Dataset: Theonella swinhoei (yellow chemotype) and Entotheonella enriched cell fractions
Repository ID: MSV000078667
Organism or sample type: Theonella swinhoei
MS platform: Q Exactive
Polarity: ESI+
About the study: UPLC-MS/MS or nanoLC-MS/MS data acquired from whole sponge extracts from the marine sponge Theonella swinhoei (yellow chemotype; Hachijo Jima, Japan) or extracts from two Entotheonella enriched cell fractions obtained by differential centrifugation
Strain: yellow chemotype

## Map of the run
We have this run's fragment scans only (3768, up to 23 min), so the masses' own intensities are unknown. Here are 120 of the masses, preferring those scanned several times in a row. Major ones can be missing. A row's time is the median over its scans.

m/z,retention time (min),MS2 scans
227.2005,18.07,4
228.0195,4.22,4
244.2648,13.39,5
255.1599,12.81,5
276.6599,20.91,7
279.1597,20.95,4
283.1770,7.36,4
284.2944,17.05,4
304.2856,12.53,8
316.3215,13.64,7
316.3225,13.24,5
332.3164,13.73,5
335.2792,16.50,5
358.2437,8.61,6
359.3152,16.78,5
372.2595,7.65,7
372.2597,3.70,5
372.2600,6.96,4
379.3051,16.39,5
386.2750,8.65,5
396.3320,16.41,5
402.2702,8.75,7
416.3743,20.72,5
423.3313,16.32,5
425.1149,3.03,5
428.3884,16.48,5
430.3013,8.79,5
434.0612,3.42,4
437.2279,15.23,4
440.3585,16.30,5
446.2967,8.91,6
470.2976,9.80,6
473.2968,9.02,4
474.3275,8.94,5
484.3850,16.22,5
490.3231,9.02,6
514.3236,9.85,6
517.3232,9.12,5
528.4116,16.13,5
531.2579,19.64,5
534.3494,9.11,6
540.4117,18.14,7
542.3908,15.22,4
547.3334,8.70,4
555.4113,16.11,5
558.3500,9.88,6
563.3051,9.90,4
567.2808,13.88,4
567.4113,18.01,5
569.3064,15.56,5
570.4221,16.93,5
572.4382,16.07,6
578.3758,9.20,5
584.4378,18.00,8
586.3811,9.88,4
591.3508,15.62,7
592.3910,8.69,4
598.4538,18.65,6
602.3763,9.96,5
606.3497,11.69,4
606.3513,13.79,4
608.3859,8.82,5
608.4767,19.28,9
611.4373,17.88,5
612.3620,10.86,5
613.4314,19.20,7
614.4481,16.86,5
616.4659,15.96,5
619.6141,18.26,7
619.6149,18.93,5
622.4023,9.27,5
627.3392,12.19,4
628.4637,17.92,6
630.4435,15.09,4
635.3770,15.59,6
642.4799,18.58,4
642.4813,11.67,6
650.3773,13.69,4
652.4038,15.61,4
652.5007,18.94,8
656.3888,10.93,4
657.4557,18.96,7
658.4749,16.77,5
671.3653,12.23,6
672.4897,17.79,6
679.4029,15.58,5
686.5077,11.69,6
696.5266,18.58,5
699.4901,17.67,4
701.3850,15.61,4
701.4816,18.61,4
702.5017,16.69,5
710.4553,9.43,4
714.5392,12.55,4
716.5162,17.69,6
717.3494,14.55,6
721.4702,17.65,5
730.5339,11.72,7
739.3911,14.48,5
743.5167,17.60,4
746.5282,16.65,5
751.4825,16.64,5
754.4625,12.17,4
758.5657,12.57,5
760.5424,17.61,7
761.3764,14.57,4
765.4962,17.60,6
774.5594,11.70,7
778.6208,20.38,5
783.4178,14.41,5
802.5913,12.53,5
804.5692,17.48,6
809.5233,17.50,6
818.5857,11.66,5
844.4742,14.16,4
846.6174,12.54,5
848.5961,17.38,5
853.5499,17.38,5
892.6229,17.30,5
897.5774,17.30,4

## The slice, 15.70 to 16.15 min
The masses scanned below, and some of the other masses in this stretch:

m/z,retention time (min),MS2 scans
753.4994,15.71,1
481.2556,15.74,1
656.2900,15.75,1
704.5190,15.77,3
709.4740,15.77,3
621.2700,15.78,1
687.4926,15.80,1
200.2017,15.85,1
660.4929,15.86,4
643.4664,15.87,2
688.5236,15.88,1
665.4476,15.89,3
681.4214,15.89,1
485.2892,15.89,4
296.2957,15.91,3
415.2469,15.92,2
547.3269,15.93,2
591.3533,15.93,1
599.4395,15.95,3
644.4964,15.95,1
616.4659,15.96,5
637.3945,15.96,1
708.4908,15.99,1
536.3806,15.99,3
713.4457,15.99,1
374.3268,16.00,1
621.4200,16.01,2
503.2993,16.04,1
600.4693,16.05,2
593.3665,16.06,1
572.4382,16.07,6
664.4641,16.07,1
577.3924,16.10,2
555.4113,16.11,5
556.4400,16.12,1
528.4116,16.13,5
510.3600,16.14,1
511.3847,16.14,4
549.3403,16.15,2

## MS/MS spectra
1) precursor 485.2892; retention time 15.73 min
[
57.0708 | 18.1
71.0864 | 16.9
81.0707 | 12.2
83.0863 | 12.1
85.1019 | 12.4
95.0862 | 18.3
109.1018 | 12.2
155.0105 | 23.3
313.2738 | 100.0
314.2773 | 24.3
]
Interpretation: Tentatively the lipid LPG 16:0 (C22H45O9P, [M+H]+). Estimated probability 0.66.
Assigned peaks:
  57.0708 C4H9+
  71.0864 C5H11+
  81.0707 C6H9+
  83.0863 C6H11+
  85.1019 C6H13+
  95.0862 C7H11+
  109.1018 C8H13+
  155.0105 C3H8O5P+
  313.2738 C19H37O3+

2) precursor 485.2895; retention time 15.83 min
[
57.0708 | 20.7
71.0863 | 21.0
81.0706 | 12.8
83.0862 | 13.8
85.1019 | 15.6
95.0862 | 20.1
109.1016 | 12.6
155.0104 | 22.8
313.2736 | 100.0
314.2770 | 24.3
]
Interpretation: Tentatively the lipid LPG 16:0 (C22H45O9P, [M+H]+). Estimated probability 0.66.
Assigned peaks:
  57.0708 C4H9+
  71.0863 C5H11+
  81.0706 C6H9+
  83.0862 C6H11+
  85.1019 C6H13+
  95.0862 C7H11+
  109.1016 C8H13+
  155.0104 C3H8O5P+
  313.2736 C19H37O3+

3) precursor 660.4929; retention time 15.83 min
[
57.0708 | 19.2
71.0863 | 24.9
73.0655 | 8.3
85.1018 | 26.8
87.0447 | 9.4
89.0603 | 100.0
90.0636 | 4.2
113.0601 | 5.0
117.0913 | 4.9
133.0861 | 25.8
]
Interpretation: [M+NH4]+ of C32H66O12; a weak lead is CCCCCCCCCCOCCOCCOCCOCCOCCOCCOCCOCCOCCOCCOCCO or something close to it. Estimated probability 0.60. Likely class: Organooxygen compounds.
Assigned peaks:
  57.0708 C4H9+
  71.0863 C5H11+
  73.0655 C4H9O+
  85.1018 C6H13+
  87.0447 C4H7O2+
  89.0603 C4H9O2+
  113.0601 C6H9O2+
  117.0913 C6H13O2+

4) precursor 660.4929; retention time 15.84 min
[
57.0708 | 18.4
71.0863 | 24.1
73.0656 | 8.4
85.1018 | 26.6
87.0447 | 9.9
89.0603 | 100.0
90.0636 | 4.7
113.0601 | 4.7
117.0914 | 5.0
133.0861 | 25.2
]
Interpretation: [M+NH4]+ of C32H66O12; a weak lead is CCCCCCCCCCOCCOCCOCCOCCOCCOCCOCCOCCOCCOCCOCCO or something close to it. Estimated probability 0.61.
Assigned peaks:
  57.0708 C4H9+
  71.0863 C5H11+
  73.0656 C4H9O+
  85.1018 C6H13+
  87.0447 C4H7O2+
  89.0603 C4H9O2+
  113.0601 C6H9O2+
  117.0914 C6H13O2+

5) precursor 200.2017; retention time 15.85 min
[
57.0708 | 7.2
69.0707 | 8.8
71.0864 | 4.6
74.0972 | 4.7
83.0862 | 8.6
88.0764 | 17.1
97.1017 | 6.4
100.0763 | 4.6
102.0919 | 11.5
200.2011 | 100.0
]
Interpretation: Ion C12H26NO+, likely [M+H]+ of C12H25NO; structure open. Estimated probability 0.92.
Assigned peaks:
  57.0708 C4H9+
  69.0707 C5H9+
  71.0864 C5H11+
  74.0972 C4H12N+
  83.0862 C6H11+
  88.0764 C4H10NO+
  97.1017 C7H13+
  100.0763 C5H10NO+
  102.0919 C5H12NO+ (C7H14 lost)
  200.2011 C12H26NO+ precursor
Chance of each structure for C12H25NO [M+H]+:
  27% Dodecanamide, CCCCCCCCCCCC(N)=O
  73% not listed

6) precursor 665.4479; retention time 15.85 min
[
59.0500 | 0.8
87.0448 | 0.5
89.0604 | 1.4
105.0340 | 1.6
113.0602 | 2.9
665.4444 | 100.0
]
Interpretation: Elutes with scan 3, and together they fit one molecule, C32H66O12, as [M+NH4]+ there and [M+Na]+ here. That would make the ion C32H66NaO12+.
Assigned peaks:
  59.0500 C3H7O+
  87.0448 C4H7O2+
  89.0604 C4H9O2+
  105.0340 C7H5O+
  113.0602 C6H9O2+
  665.4444 C32H66NaO12+ precursor

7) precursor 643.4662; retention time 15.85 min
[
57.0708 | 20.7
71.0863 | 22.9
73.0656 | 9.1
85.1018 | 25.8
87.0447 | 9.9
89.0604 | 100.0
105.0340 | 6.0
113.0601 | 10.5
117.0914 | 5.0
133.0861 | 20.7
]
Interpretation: Elutes with scan 3, and the two masses fit one molecule, C32H66O12, as [M+NH4]+ there and [M+H]+ here. The ion is then C32H67O12+.
Assigned peaks:
  57.0708 C4H9+
  71.0863 C5H11+
  73.0656 C4H9O+
  85.1018 C6H13+
  87.0447 C4H7O2+
  89.0604 C4H9O2+
  105.0340 C7H5O+
  113.0601 C6H9O2+
  117.0914 C6H13O2+

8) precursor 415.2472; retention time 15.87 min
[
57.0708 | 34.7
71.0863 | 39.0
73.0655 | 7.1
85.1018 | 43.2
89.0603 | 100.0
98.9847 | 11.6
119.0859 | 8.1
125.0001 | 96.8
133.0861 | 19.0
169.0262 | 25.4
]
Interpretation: Likely CCCCCCCCCCOCCOCCOCCOCCOP(=O)(O)O or a close isomer (C18H39O8P, [M+H]+). Estimated probability 0.72. Likely class: Organic phosphoric acids and derivatives.
Assigned peaks:
  57.0708 C4H9+
  71.0863 C5H11+
  73.0655 C4H9O+
  85.1018 C6H13+
  89.0603 C4H9O2+
  98.9847 H4O4P+
  119.0859 C9H11+
  125.0001 C2H6O4P+
  169.0262 C4H10O5P+

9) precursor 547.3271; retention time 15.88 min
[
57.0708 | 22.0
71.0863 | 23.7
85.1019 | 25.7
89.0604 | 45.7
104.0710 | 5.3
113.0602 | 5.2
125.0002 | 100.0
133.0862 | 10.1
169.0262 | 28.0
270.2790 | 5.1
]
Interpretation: Ion C24H52O11P+, likely [M+H]+ of C24H51O11P; structure open. Estimated probability 0.89.
Assigned peaks:
  57.0708 C4H9+
  71.0863 C5H11+
  85.1019 C6H13+
  89.0604 C4H9O2+
  113.0602 C6H9O2+
  125.0002 C2H6O4P+
  169.0262 C4H10O5P+
Chance of each structure for C24H51O11P [M+H]+:
  21% CCCCCCCCCCOCCOCCOCCOCCOCCOCCOCCOP(=O)(O)O (in silico)
  79% not listed

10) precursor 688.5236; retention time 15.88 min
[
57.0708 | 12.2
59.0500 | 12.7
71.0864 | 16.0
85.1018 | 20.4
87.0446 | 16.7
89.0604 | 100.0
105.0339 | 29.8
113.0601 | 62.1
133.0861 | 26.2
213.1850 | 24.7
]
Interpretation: [M+NH4]+ of C34H70O12; a weak lead is CCCCCCCCCCCCOCCOCCOCCOCCOCCOCCOCCOCCOCCOCCOCCO or something close to it. Estimated probability 0.51.
Assigned peaks:
  57.0708 C4H9+
  59.0500 C3H7O+
  71.0864 C5H11+
  85.1018 C6H13+
  87.0446 C4H7O2+
  89.0604 C4H9O2+
  105.0339 C7H5O+
  113.0601 C6H9O2+
  213.1850 C13H25O2+
Chance of each structure for C34H70O12 [M+NH4]+:
  38% CCCCCCCCCCCCOCCOCCOCCOCCOCCOCCOCCOCCOCCOCCOCCO
  9% CCCCCCOCCOCCOCCOCCOCCOCCOCCOCCOCCOCCOCCOCCCCCC
  4% CCCCCCCOCCOCCOCCOCCOCCOCCOCCOCCOCCOCCOCCOCCCCC
  49% not listed

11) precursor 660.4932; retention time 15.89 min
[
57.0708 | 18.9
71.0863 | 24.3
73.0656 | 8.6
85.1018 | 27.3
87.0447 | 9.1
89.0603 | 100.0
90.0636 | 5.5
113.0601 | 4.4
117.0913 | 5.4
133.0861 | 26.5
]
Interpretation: [M+NH4]+ of C32H66O12; a weak lead is CCCCCCCCCCOCCOCCOCCOCCOCCOCCOCCOCCOCCOCCOCCO or something close to it. Estimated probability 0.60.
Assigned peaks:
  57.0708 C4H9+
  71.0863 C5H11+
  73.0656 C4H9O+
  85.1018 C6H13+
  87.0447 C4H7O2+
  89.0603 C4H9O2+
  113.0601 C6H9O2+
  117.0913 C6H13O2+

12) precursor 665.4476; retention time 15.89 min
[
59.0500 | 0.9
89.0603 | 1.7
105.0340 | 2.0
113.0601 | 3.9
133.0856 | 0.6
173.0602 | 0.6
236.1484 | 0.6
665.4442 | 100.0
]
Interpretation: Appears at about the same time as scan 3, and the two masses fit one molecule, C32H66O12, as [M+NH4]+ there and [M+Na]+ here. That would make the ion C32H66NaO12+.
Assigned peaks:
  59.0500 C3H7O+
  89.0603 C4H9O2+
  105.0340 C7H5O+
  113.0601 C6H9O2+
  173.0602 C11H9O2+
  665.4442 C32H66NaO12+ precursor

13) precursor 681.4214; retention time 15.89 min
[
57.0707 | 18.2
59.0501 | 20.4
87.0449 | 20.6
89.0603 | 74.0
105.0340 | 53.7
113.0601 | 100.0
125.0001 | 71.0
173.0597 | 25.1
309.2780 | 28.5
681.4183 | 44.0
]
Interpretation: Appears at about the same time as scan 3, and together they fit one molecule, C32H66O12, as [M+NH4]+ there and [M+K]+ here. Without that clue: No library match. No confident formula. By mass alone: 113.0601 C6H9O2+, 89.0603 C4H9O2+, 87.0449 C4H7O2+, 59.0501 C3H7O+, 57.0707 C4H9+. Often a marker: 89.0603 (polyethylene glycol unit); isomers are possible.

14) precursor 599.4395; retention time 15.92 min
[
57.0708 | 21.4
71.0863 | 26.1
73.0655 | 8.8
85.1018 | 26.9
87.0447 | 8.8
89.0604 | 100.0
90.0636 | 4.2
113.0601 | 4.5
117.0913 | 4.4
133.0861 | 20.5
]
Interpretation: [M+H]+ of C30H62O11; a weak lead is CCCCCCCCCCOCCOCCOCCOCCOCCOCCOCCOCCOCCOCCO or something close to it. Estimated probability 0.60. Likely class: Organooxygen compounds.
Assigned peaks:
  57.0708 C4H9+
  71.0863 C5H11+
  73.0655 C4H9O+
  85.1018 C6H13+
  87.0447 C4H7O2+
  89.0604 C4H9O2+
  113.0601 C6H9O2+
  117.0913 C6H13O2+

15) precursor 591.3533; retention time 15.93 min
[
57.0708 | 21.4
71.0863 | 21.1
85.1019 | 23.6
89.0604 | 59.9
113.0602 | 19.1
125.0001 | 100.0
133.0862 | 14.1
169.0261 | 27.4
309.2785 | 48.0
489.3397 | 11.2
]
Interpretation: Tentative composition C26H56O12P+. Estimated probability 0.69.
Assigned peaks:
  57.0708 C4H9+
  71.0863 C5H11+
  85.1019 C6H13+
  89.0604 C4H9O2+
  113.0602 C6H9O2+
  125.0001 C2H6O4P+
  169.0261 C4H10O5P+
  309.2785 C20H37O2+
Chance of each structure for C26H55O12P [M+H]+:
  17% CCCCCCCCCCOCCOCCOCCOCCOCCOCCOCCOCCOP(=O)(O)O (in silico)
  83% not listed

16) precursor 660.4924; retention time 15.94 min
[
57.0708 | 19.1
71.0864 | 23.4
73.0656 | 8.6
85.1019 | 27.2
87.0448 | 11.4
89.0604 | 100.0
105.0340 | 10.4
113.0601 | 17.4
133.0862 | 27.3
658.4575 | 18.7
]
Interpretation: [M+NH4]+ of C32H66O12; a weak lead is CCCCCCCCCCOCCOCCOCCOCCOCCOCCOCCOCCOCCOCCOCCO or something close to it. Estimated probability 0.58.
Assigned peaks:
  57.0708 C4H9+
  71.0864 C5H11+
  73.0656 C4H9O+
  85.1019 C6H13+
  87.0448 C4H7O2+
  89.0604 C4H9O2+
  105.0340 C7H5O+
  113.0601 C6H9O2+

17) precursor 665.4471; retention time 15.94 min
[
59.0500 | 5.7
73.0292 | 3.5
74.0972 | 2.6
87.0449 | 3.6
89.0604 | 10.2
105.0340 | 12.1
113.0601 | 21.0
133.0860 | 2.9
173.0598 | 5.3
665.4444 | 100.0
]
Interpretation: Comes out with scan 3, and together they fit one molecule, C32H66O12, as [M+NH4]+ there and [M+Na]+ here. [M+Na]+ of C32H66O12; a weak lead is CCCCCCCCCCOCCOCCOCCOCCOCCOCCOCCOCCOCCOCCOCCO or something close to it. Another ion of the same compound would help confirm this. Estimated probability 0.56.
Assigned peaks:
  59.0500 C3H7O+
  73.0292 C3H5O2+
  87.0449 C4H7O2+
  89.0604 C4H9O2+
  105.0340 C7H5O+
  113.0601 C6H9O2+
  173.0598 C11H9O2+
  665.4444 C32H66NaO12+ precursor

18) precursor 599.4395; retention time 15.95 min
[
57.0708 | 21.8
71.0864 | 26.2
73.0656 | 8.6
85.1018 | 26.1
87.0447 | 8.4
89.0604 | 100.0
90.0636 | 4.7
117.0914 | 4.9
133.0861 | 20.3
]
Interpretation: [M+H]+ of C30H62O11; a weak lead is CCCCCCCCCCOCCOCCOCCOCCOCCOCCOCCOCCOCCOCCO or something close to it. Estimated probability 0.60.
Assigned peaks:
  57.0708 C4H9+
  71.0864 C5H11+
  73.0656 C4H9O+
  85.1018 C6H13+
  87.0447 C4H7O2+
  89.0604 C4H9O2+
  117.0914 C6H13O2+

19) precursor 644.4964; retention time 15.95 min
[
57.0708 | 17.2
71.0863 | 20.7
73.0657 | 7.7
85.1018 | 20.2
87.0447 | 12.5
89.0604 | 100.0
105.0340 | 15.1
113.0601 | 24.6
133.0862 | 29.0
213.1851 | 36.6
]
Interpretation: [M+NH4]+ of C32H66O11; a weak lead is CCCCCCCCCCCCOCCOCCOCCOCCOCCOCCOCCOCCOCCOCCO or something close to it. Estimated probability 0.58.
Assigned peaks:
  57.0708 C4H9+
  71.0863 C5H11+
  73.0657 C4H9O+
  85.1018 C6H13+
  87.0447 C4H7O2+
  89.0604 C4H9O2+
  105.0340 C7H5O+
  113.0601 C6H9O2+
  213.1851 C13H25O2+

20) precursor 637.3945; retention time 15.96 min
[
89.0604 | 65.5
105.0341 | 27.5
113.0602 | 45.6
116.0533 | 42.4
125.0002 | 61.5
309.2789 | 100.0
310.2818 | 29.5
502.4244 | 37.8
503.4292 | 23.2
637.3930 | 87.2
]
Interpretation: Appears at about the same time as scan 14, and together they fit one molecule, C30H62O11, as [M+H]+ there and [M+K]+ here. So this ion is probably C30H62KO11+.
Assigned peaks:
  89.0604 C4H9O2+
  105.0341 C7H5O+
  113.0602 C6H9O2+
  125.0002 C4H6KO2+
  309.2789 C20H37O2+
  637.3930 C30H62KO11+ precursor

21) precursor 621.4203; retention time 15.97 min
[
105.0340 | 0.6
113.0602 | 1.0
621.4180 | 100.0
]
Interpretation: Elutes with scan 14, and together they fit one molecule, C30H62O11, as [M+H]+ there and [M+Na]+ here. [M+Na]+ of C30H62O11; a weak lead is CCCCCCCCCCOCCOCCOCCOCCOCCOCCOCCOCCOCCOCCO or something close to it. Another ion of the same compound would help confirm this. Estimated probability 0.55.
Assigned peaks:
  105.0340 C7H5O+
  113.0602 C6H9O2+
  621.4180 C30H62NaO11+ precursor

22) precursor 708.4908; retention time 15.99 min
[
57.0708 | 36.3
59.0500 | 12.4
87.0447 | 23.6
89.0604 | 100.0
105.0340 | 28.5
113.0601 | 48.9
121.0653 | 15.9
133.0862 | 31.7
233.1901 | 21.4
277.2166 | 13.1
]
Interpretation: Likely Octoxynol-11, CC(C)(C)CC(C)(C)c1ccc(OCCOCCOCCOCCOCCOCCOCCOCCOCCOCCOCCO)cc1 (C36H66O12, [M+NH4]+). Estimated probability 0.72.
Assigned peaks:
  57.0708 C4H9+ from *C(C)(C)C
  59.0500 C3H7O+
  87.0447 C4H7O2+
  89.0604 C4H9O2+ from *CCOCCO
  105.0340 C7H5O+
  113.0601 C6H9O2+
  121.0653 C8H9O+
  233.1901 C16H25O+ from *CCOc1ccc(C(C)(C)CC(C)(C)C)cc1
  277.2166 C18H29O2+ from *CCOCCOc1ccc(C(C)(C)CC(C)(C)C)cc1
Chance of each structure for C36H66O12 [M+NH4]+:
  72% Octoxynol-11, CC(C)(C)CC(C)(C)c1ccc(OCCOCCOCCOCCOCCOCCOCCOCCOCCOCCOCCO)cc1
  3% CCCCCCCCc1ccc(OCCOCCOCCOCCOCCOCCOCCOCCOCCOCCOCCO)cc1
  25% not listed

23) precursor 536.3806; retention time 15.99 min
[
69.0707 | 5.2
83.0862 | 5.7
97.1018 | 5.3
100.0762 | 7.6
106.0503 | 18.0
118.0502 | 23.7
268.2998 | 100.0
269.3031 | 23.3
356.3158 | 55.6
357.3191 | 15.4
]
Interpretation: Tentatively the lipid HexCer 21:0;O3 (C27H53NO9, [M+H]+). Estimated probability 0.57.
Assigned peaks:
  69.0707 C5H9+
  83.0862 C6H11+
  97.1018 C7H13+
  100.0762 C5H10NO+
  106.0503 C3H8NO3+
  118.0502 C4H8NO3+
  268.2998 C18H38N+
  356.3158 C21H42NO3+

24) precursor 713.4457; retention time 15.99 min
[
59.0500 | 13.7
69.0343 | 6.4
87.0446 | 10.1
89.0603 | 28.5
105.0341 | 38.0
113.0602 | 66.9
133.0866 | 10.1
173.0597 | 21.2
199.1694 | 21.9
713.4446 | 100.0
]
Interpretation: Comes out with scan 22, and together they fit one molecule, C36H66O12, as [M+NH4]+ there and [M+Na]+ here. Likely Octoxynol-11, CC(C)(C)CC(C)(C)c1ccc(OCCOCCOCCOCCOCCOCCOCCOCCOCCOCCOCCO)cc1 (C36H66O12, [M+Na]+). Another ion of the same compound would help confirm this. Estimated probability 0.71.
Assigned peaks:
  59.0500 C3H7O+
  69.0343 C4H5O+
  87.0446 C4H7O2+
  89.0603 C4H9O2+ from *CCOCCO
  105.0341 C7H5O+
  113.0602 C6H9O2+
  173.0597 C11H9O2+
  199.1694 C12H23O2+
  713.4446 C36H66NaO12+ precursor

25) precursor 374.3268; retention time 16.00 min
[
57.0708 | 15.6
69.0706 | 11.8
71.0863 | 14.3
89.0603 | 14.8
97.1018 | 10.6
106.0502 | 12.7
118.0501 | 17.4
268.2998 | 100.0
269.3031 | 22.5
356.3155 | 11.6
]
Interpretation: Composition C21H44NO4+; not identified further. Estimated probability 0.99.
Assigned peaks:
  57.0708 C4H9+
  69.0706 C5H9+
  71.0863 C5H11+
  97.1018 C7H13+
  106.0502 C3H8NO3+
  118.0501 C4H8NO3+
  268.2998 C18H38N+
  356.3155 C21H42NO3+ (H2O lost)

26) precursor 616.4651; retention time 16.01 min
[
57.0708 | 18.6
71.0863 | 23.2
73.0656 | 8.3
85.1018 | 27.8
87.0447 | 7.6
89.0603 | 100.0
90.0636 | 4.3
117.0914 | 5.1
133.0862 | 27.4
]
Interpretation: Appears at about the same time as scan 14, and together they fit one molecule, C30H62O11, as [M+H]+ there and [M+NH4]+ here. That would make the ion C30H66NO11+.
Assigned peaks:
  57.0708 C4H9+
  71.0863 C5H11+
  73.0656 C4H9O+
  85.1018 C6H13+
  87.0447 C4H7O2+
  89.0603 C4H9O2+
  117.0914 C6H13O2+
Chance of each structure for C30H62O11 [M+NH4]+:
  46% CCCCCCCCCCOCCOCCOCCOCCOCCOCCOCCOCCOCCOCCO
  54% not listed

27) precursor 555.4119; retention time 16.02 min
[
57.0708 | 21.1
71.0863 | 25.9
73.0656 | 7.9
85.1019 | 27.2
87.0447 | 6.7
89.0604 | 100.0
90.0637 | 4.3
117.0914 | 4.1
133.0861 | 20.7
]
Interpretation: [M+H]+ of C28H58O10; a weak lead is CCCCCCCCCCOCCOCCOCCOCCOCCOCCOCCOCCOCCO or something close to it. Estimated probability 0.52.
Assigned peaks:
  57.0708 C4H9+
  71.0863 C5H11+
  73.0656 C4H9O+
  85.1019 C6H13+
  87.0447 C4H7O2+
  89.0604 C4H9O2+
  117.0914 C6H13O2+

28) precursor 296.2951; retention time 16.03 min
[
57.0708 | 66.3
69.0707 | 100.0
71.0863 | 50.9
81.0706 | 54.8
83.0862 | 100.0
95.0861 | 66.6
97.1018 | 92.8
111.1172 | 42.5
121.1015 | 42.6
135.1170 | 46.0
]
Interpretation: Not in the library, but it fragments like FA 18:1 amide offset by +14.0157 = +CH2. Formula C19H37NO, [M+H]+. Most simply one more CH2 (methylated form or homolog), position undetermined.
Assigned peaks:
  57.0708 C4H9+
  69.0707 C5H9+
  71.0863 C5H11+
  81.0706 C6H9+
  83.0862 C6H11+
  95.0861 C7H11+
  97.1018 C7H13+
  111.1172 C8H15+
  121.1015 C9H13+
  135.1170 C10H15+

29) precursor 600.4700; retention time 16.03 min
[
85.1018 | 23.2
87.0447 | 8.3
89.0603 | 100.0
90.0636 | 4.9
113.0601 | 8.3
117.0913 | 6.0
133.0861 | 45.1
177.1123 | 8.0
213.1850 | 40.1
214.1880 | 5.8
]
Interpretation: Likely Polidocanol, CCCCCCCCCCCCOCCOCCOCCOCCOCCOCCOCCOCCOCCO or a close isomer (C30H62O10, [M+NH4]+). Estimated probability 0.88. Likely class: Organooxygen compounds. A better scan would help confirm this.
Assigned peaks:
  85.1018 C6H13+
  87.0447 C4H7O2+
  89.0603 C4H9O2+
  113.0601 C6H9O2+
  117.0913 C6H13O2+
  177.1123 C8H17O4+
  213.1850 C13H25O2+

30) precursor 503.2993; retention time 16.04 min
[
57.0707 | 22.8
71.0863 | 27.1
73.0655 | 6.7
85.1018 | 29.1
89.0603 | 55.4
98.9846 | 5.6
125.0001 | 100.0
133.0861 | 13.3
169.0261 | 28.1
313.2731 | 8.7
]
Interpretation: [M+H]+ of C22H47O10P; a weak lead is CCCCCCCCCCOCCOCCOCCOCCOCCOCCOP(=O)(O)O or something close to it. Estimated probability 0.58.
Assigned peaks:
  57.0707 C4H9+
  71.0863 C5H11+
  73.0655 C4H9O+
  85.1018 C6H13+
  89.0603 C4H9O2+
  98.9846 H4O4P+
  125.0001 C2H6O4P+
  169.0261 C4H10O5P+

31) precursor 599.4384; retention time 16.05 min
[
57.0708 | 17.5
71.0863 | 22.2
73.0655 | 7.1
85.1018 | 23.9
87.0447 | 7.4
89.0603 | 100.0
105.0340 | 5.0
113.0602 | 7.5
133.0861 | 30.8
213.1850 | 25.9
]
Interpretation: [M+H]+ of C30H62O11; a weak lead is CCCCCCCCCCOCCOCCOCCOCCOCCOCCOCCOCCOCCOCCO or something close to it. Estimated probability 0.58.
Assigned peaks:
  57.0708 C4H9+
  71.0863 C5H11+
  73.0655 C4H9O+
  85.1018 C6H13+
  87.0447 C4H7O2+
  89.0603 C4H9O2+
  105.0340 C7H5O+
  113.0602 C6H9O2+
  213.1850 C13H25O2+

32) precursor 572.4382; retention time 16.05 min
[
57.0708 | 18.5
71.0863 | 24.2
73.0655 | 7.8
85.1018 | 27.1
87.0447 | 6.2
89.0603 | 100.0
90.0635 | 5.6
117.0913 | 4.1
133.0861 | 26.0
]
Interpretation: Appears at about the same time as scan 27, and the two masses fit one molecule, C28H58O10, as [M+H]+ there and [M+NH4]+ here. [M+NH4]+ of C28H58O10; a weak lead is CCCCCCCCCCOCCOCCOCCOCCOCCOCCOCCOCCOCCO or something close to it. Estimated probability 0.53.
Assigned peaks:
  57.0708 C4H9+
  71.0863 C5H11+
  73.0655 C4H9O+
  85.1018 C6H13+
  87.0447 C4H7O2+
  89.0603 C4H9O2+
  117.0913 C6H13O2+

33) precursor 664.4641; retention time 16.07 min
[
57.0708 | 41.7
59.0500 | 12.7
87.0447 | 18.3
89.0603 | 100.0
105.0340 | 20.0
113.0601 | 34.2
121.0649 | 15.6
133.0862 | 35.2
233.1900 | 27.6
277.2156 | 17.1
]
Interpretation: Ion C34H66NO11+, likely [M+NH4]+ of C34H62O11; structure open. Estimated probability 0.93.
Assigned peaks:
  57.0708 C4H9+
  59.0500 C3H7O+
  87.0447 C4H7O2+
  89.0603 C4H9O2+
  105.0340 C7H5O+
  113.0601 C6H9O2+
  121.0649 C8H9O+
  233.1900 C16H25O+
Chance of each structure for C34H62O11 [M+NH4]+:
  53% Oxtoxynol-10, CC(C)(C)CC(C)(C)c1ccc(OCCOCCOCCOCCOCCOCCOCCOCCOCCOCCO)cc1
  8% CCCCCCCCc1ccc(OCCOCCOCCOCCOCCOCCOCCOCCOCCOCCO)cc1
  39% not listed

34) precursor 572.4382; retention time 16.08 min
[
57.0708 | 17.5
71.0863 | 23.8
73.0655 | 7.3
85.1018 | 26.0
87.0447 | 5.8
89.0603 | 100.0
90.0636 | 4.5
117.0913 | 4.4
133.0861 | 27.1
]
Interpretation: Comes out with scan 27, and together they fit one molecule, C28H58O10, as [M+H]+ there and [M+NH4]+ here. [M+NH4]+ of C28H58O10; a weak lead is CCCCCCCCCCOCCOCCOCCOCCOCCOCCOCCOCCOCCO or something close to it. Estimated probability 0.54. Likely class: Organooxygen compounds.
Assigned peaks:
  57.0708 C4H9+
  71.0863 C5H11+
  73.0655 C4H9O+
  85.1018 C6H13+
  87.0447 C4H7O2+
  89.0603 C4H9O2+
  117.0913 C6H13O2+

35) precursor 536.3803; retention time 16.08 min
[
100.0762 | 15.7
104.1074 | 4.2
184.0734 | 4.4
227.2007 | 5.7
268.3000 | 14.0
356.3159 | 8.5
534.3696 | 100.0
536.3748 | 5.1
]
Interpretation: Tentative composition C27H54NO9+. A better scan would help confirm this. Some main peaks are unassigned, so the spectrum may be mixed.

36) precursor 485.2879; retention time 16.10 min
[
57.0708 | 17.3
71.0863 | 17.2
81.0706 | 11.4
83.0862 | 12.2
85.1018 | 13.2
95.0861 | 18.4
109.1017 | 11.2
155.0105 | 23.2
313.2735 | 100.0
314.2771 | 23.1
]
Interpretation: Lipid LPG 16:0 (C22H45O9P, [M+H]+); chains and positions are not fixed. Estimated probability 0.92.
Assigned peaks:
  57.0708 C4H9+
  71.0863 C5H11+
  81.0706 C6H9+
  83.0862 C6H11+
  85.1018 C6H13+
  95.0861 C7H11+
  109.1017 C8H13+
  155.0105 C3H8O5P+
  313.2735 C19H37O3+

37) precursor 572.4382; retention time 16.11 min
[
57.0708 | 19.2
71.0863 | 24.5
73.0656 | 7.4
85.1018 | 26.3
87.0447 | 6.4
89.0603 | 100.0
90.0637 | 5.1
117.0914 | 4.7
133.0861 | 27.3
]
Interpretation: Elutes with scan 27, and the two masses fit one molecule, C28H58O10, as [M+H]+ there and [M+NH4]+ here. [M+NH4]+ of C28H58O10; a weak lead is CCCCCCCCCCOCCOCCOCCOCCOCCOCCOCCOCCOCCO or something close to it. Estimated probability 0.53.
Assigned peaks:
  57.0708 C4H9+
  71.0863 C5H11+
  73.0656 C4H9O+
  85.1018 C6H13+
  87.0447 C4H7O2+
  89.0603 C4H9O2+
  117.0914 C6H13O2+

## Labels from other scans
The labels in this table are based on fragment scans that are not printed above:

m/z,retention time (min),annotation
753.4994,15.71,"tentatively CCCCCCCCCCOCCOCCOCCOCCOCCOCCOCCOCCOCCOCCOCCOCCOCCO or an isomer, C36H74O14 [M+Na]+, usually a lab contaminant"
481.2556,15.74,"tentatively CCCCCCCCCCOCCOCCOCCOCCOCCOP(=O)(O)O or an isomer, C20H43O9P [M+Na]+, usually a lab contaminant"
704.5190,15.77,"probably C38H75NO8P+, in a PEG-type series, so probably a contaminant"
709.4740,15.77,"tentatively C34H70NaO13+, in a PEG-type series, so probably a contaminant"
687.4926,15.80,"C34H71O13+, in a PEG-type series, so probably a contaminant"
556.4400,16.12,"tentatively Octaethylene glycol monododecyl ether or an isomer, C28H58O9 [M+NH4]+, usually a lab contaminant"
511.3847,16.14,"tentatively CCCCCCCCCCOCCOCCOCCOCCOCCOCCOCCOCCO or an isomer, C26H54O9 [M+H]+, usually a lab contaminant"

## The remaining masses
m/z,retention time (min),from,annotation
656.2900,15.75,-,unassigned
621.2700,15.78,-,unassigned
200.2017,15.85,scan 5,probably C12H25NO [M+H]+
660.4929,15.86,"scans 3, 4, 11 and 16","tentatively CCCCCCCCCCOCCOCCOCCOCCOCCOCCOCCOCCOCCOCCOCCO or an isomer, C32H66O12 [M+NH4]+, usually a lab contaminant"
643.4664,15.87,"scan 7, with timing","probably [M+H]+ of the molecule that gives 660.4929 (tentatively CCCCCCCCCCOCCOCCOCCOCCOCCOCCOCCOCCOCCOCCOCCO or an isomer), usually a lab contaminant"
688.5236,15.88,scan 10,"tentatively CCCCCCCCCCCCOCCOCCOCCOCCOCCOCCOCCOCCOCCOCCOCCO or an isomer, C34H70O12 [M+NH4]+, usually a lab contaminant"
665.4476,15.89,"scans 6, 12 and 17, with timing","probably [M+Na]+ of the molecule that gives 660.4929 (tentatively CCCCCCCCCCOCCOCCOCCOCCOCCOCCOCCOCCOCCOCCOCCO or an isomer), usually a lab contaminant"
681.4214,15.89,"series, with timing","probably [M+K]+ of the molecule that gives 660.4929 (tentatively CCCCCCCCCCOCCOCCOCCOCCOCCOCCOCCOCCOCCOCCOCCO or an isomer), usually a lab contaminant"
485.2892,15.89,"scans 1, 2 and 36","LPG 16:0, C22H45O9P [M+H]+"
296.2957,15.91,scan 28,probably C19H37NO [M+H]+
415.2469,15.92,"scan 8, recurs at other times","likely CCCCCCCCCCOCCOCCOCCOCCOP(=O)(O)O or an isomer, C18H39O8P [M+H]+, usually a lab contaminant (perhaps background, or a peak's tail)"
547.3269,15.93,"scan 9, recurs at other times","probably C24H51O11P [M+H]+ (perhaps background, or a peak's tail)"
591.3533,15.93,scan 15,tentatively C26H56O12P+
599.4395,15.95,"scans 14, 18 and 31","tentatively CCCCCCCCCCOCCOCCOCCOCCOCCOCCOCCOCCOCCOCCO or an isomer, C30H62O11 [M+H]+, usually a lab contaminant"
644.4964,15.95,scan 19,"tentatively CCCCCCCCCCCCOCCOCCOCCOCCOCCOCCOCCOCCOCCOCCO or an isomer, C32H66O11 [M+NH4]+, usually a lab contaminant"
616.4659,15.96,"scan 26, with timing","probably [M+NH4]+ of the molecule that gives 599.4395 (tentatively CCCCCCCCCCOCCOCCOCCOCCOCCOCCOCCOCCOCCOCCO or an isomer), usually a lab contaminant"
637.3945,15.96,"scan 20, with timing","probably [M+K]+ of the molecule that gives 599.4395 (tentatively CCCCCCCCCCOCCOCCOCCOCCOCCOCCOCCOCCOCCOCCO or an isomer), usually a lab contaminant"
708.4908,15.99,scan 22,"likely Octoxynol-11, C36H66O12 [M+NH4]+, usually a lab contaminant"
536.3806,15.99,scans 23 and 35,"tentatively HexCer 21:0;O3, C27H53NO9 [M+H]+"
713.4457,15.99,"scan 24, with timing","probably [M+Na]+ of the molecule that gives 708.4908 (likely Octoxynol-11), usually a lab contaminant"
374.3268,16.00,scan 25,C21H44NO4+
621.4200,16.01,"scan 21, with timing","probably [M+Na]+ of the molecule that gives 599.4395 (tentatively CCCCCCCCCCOCCOCCOCCOCCOCCOCCOCCOCCOCCOCCO or an isomer), usually a lab contaminant"
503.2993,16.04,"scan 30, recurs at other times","tentatively CCCCCCCCCCOCCOCCOCCOCCOCCOCCOP(=O)(O)O or an isomer, C22H47O10P [M+H]+, usually a lab contaminant (perhaps background, or a peak's tail)"
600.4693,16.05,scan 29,"likely Polidocanol or an isomer, C30H62O10 [M+NH4]+, usually a lab contaminant"
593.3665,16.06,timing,"probably [M+K]+ of the molecule that gives 555.4113 (tentatively CCCCCCCCCCOCCOCCOCCOCCOCCOCCOCCOCCOCCO or an isomer), usually a lab contaminant"
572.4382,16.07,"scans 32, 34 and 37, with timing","probably [M+NH4]+ of the molecule that gives 555.4113 (tentatively CCCCCCCCCCOCCOCCOCCOCCOCCOCCOCCOCCOCCO or an isomer), usually a lab contaminant"
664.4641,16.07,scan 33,probably C34H62O11 [M+NH4]+
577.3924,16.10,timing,"probably [M+Na]+ of the molecule that gives 555.4113 (tentatively CCCCCCCCCCOCCOCCOCCOCCOCCOCCOCCOCCOCCO or an isomer), usually a lab contaminant"
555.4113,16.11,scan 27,"tentatively CCCCCCCCCCOCCOCCOCCOCCOCCOCCOCCOCCOCCO or an isomer, C28H58O10 [M+H]+, usually a lab contaminant"
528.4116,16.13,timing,"probably [M+NH4]+ of the molecule that gives 511.3847 (tentatively CCCCCCCCCCOCCOCCOCCOCCOCCOCCOCCOCCO or an isomer), usually a lab contaminant"
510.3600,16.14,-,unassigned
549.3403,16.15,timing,"probably [M+K]+ of the molecule that gives 511.3847 (tentatively CCCCCCCCCCOCCOCCOCCOCCOCCOCCOCCOCCO or an isomer), usually a lab contaminant"

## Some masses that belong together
- At 15.86 min, 4 masses probably come from one molecule, tentatively CCCCCCCCCCOCCOCCOCCOCCOCCOCCOCCOCCOCCOCCOCCO or an isomer (C32H66O12), usually a lab contaminant: 660.4929 [M+NH4]+, 643.4664 [M+H]+, 665.4476 [M+Na]+ and 681.4214 [M+K]+.
- At 15.95 min, 4 masses probably come from one molecule, tentatively CCCCCCCCCCOCCOCCOCCOCCOCCOCCOCCOCCOCCOCCO or an isomer (C30H62O11), usually a lab contaminant: 599.4395 [M+H]+, 621.4200 [M+Na]+, 616.4659 [M+NH4]+ and 637.3945 [M+K]+.
- At 15.99 min, 2 masses probably come from one molecule, likely Octoxynol-11 (C36H66O12), usually a lab contaminant: 708.4908 [M+NH4]+ and 713.4457 [M+Na]+.
- At 16.11 min, 4 masses probably come from one molecule, tentatively CCCCCCCCCCOCCOCCOCCOCCOCCOCCOCCOCCOCCO or an isomer (C28H58O10), usually a lab contaminant: 555.4113 [M+H]+, 577.3924 [M+Na]+, 572.4382 [M+NH4]+ and 593.3665 [M+K]+.
- At 16.14 min, 3 masses probably come from one molecule, tentatively CCCCCCCCCCOCCOCCOCCOCCOCCOCCOCCOCCO or an isomer (C26H54O9), usually a lab contaminant: 511.3847 [M+H]+, 528.4116 [M+NH4]+ and 549.3403 [M+K]+.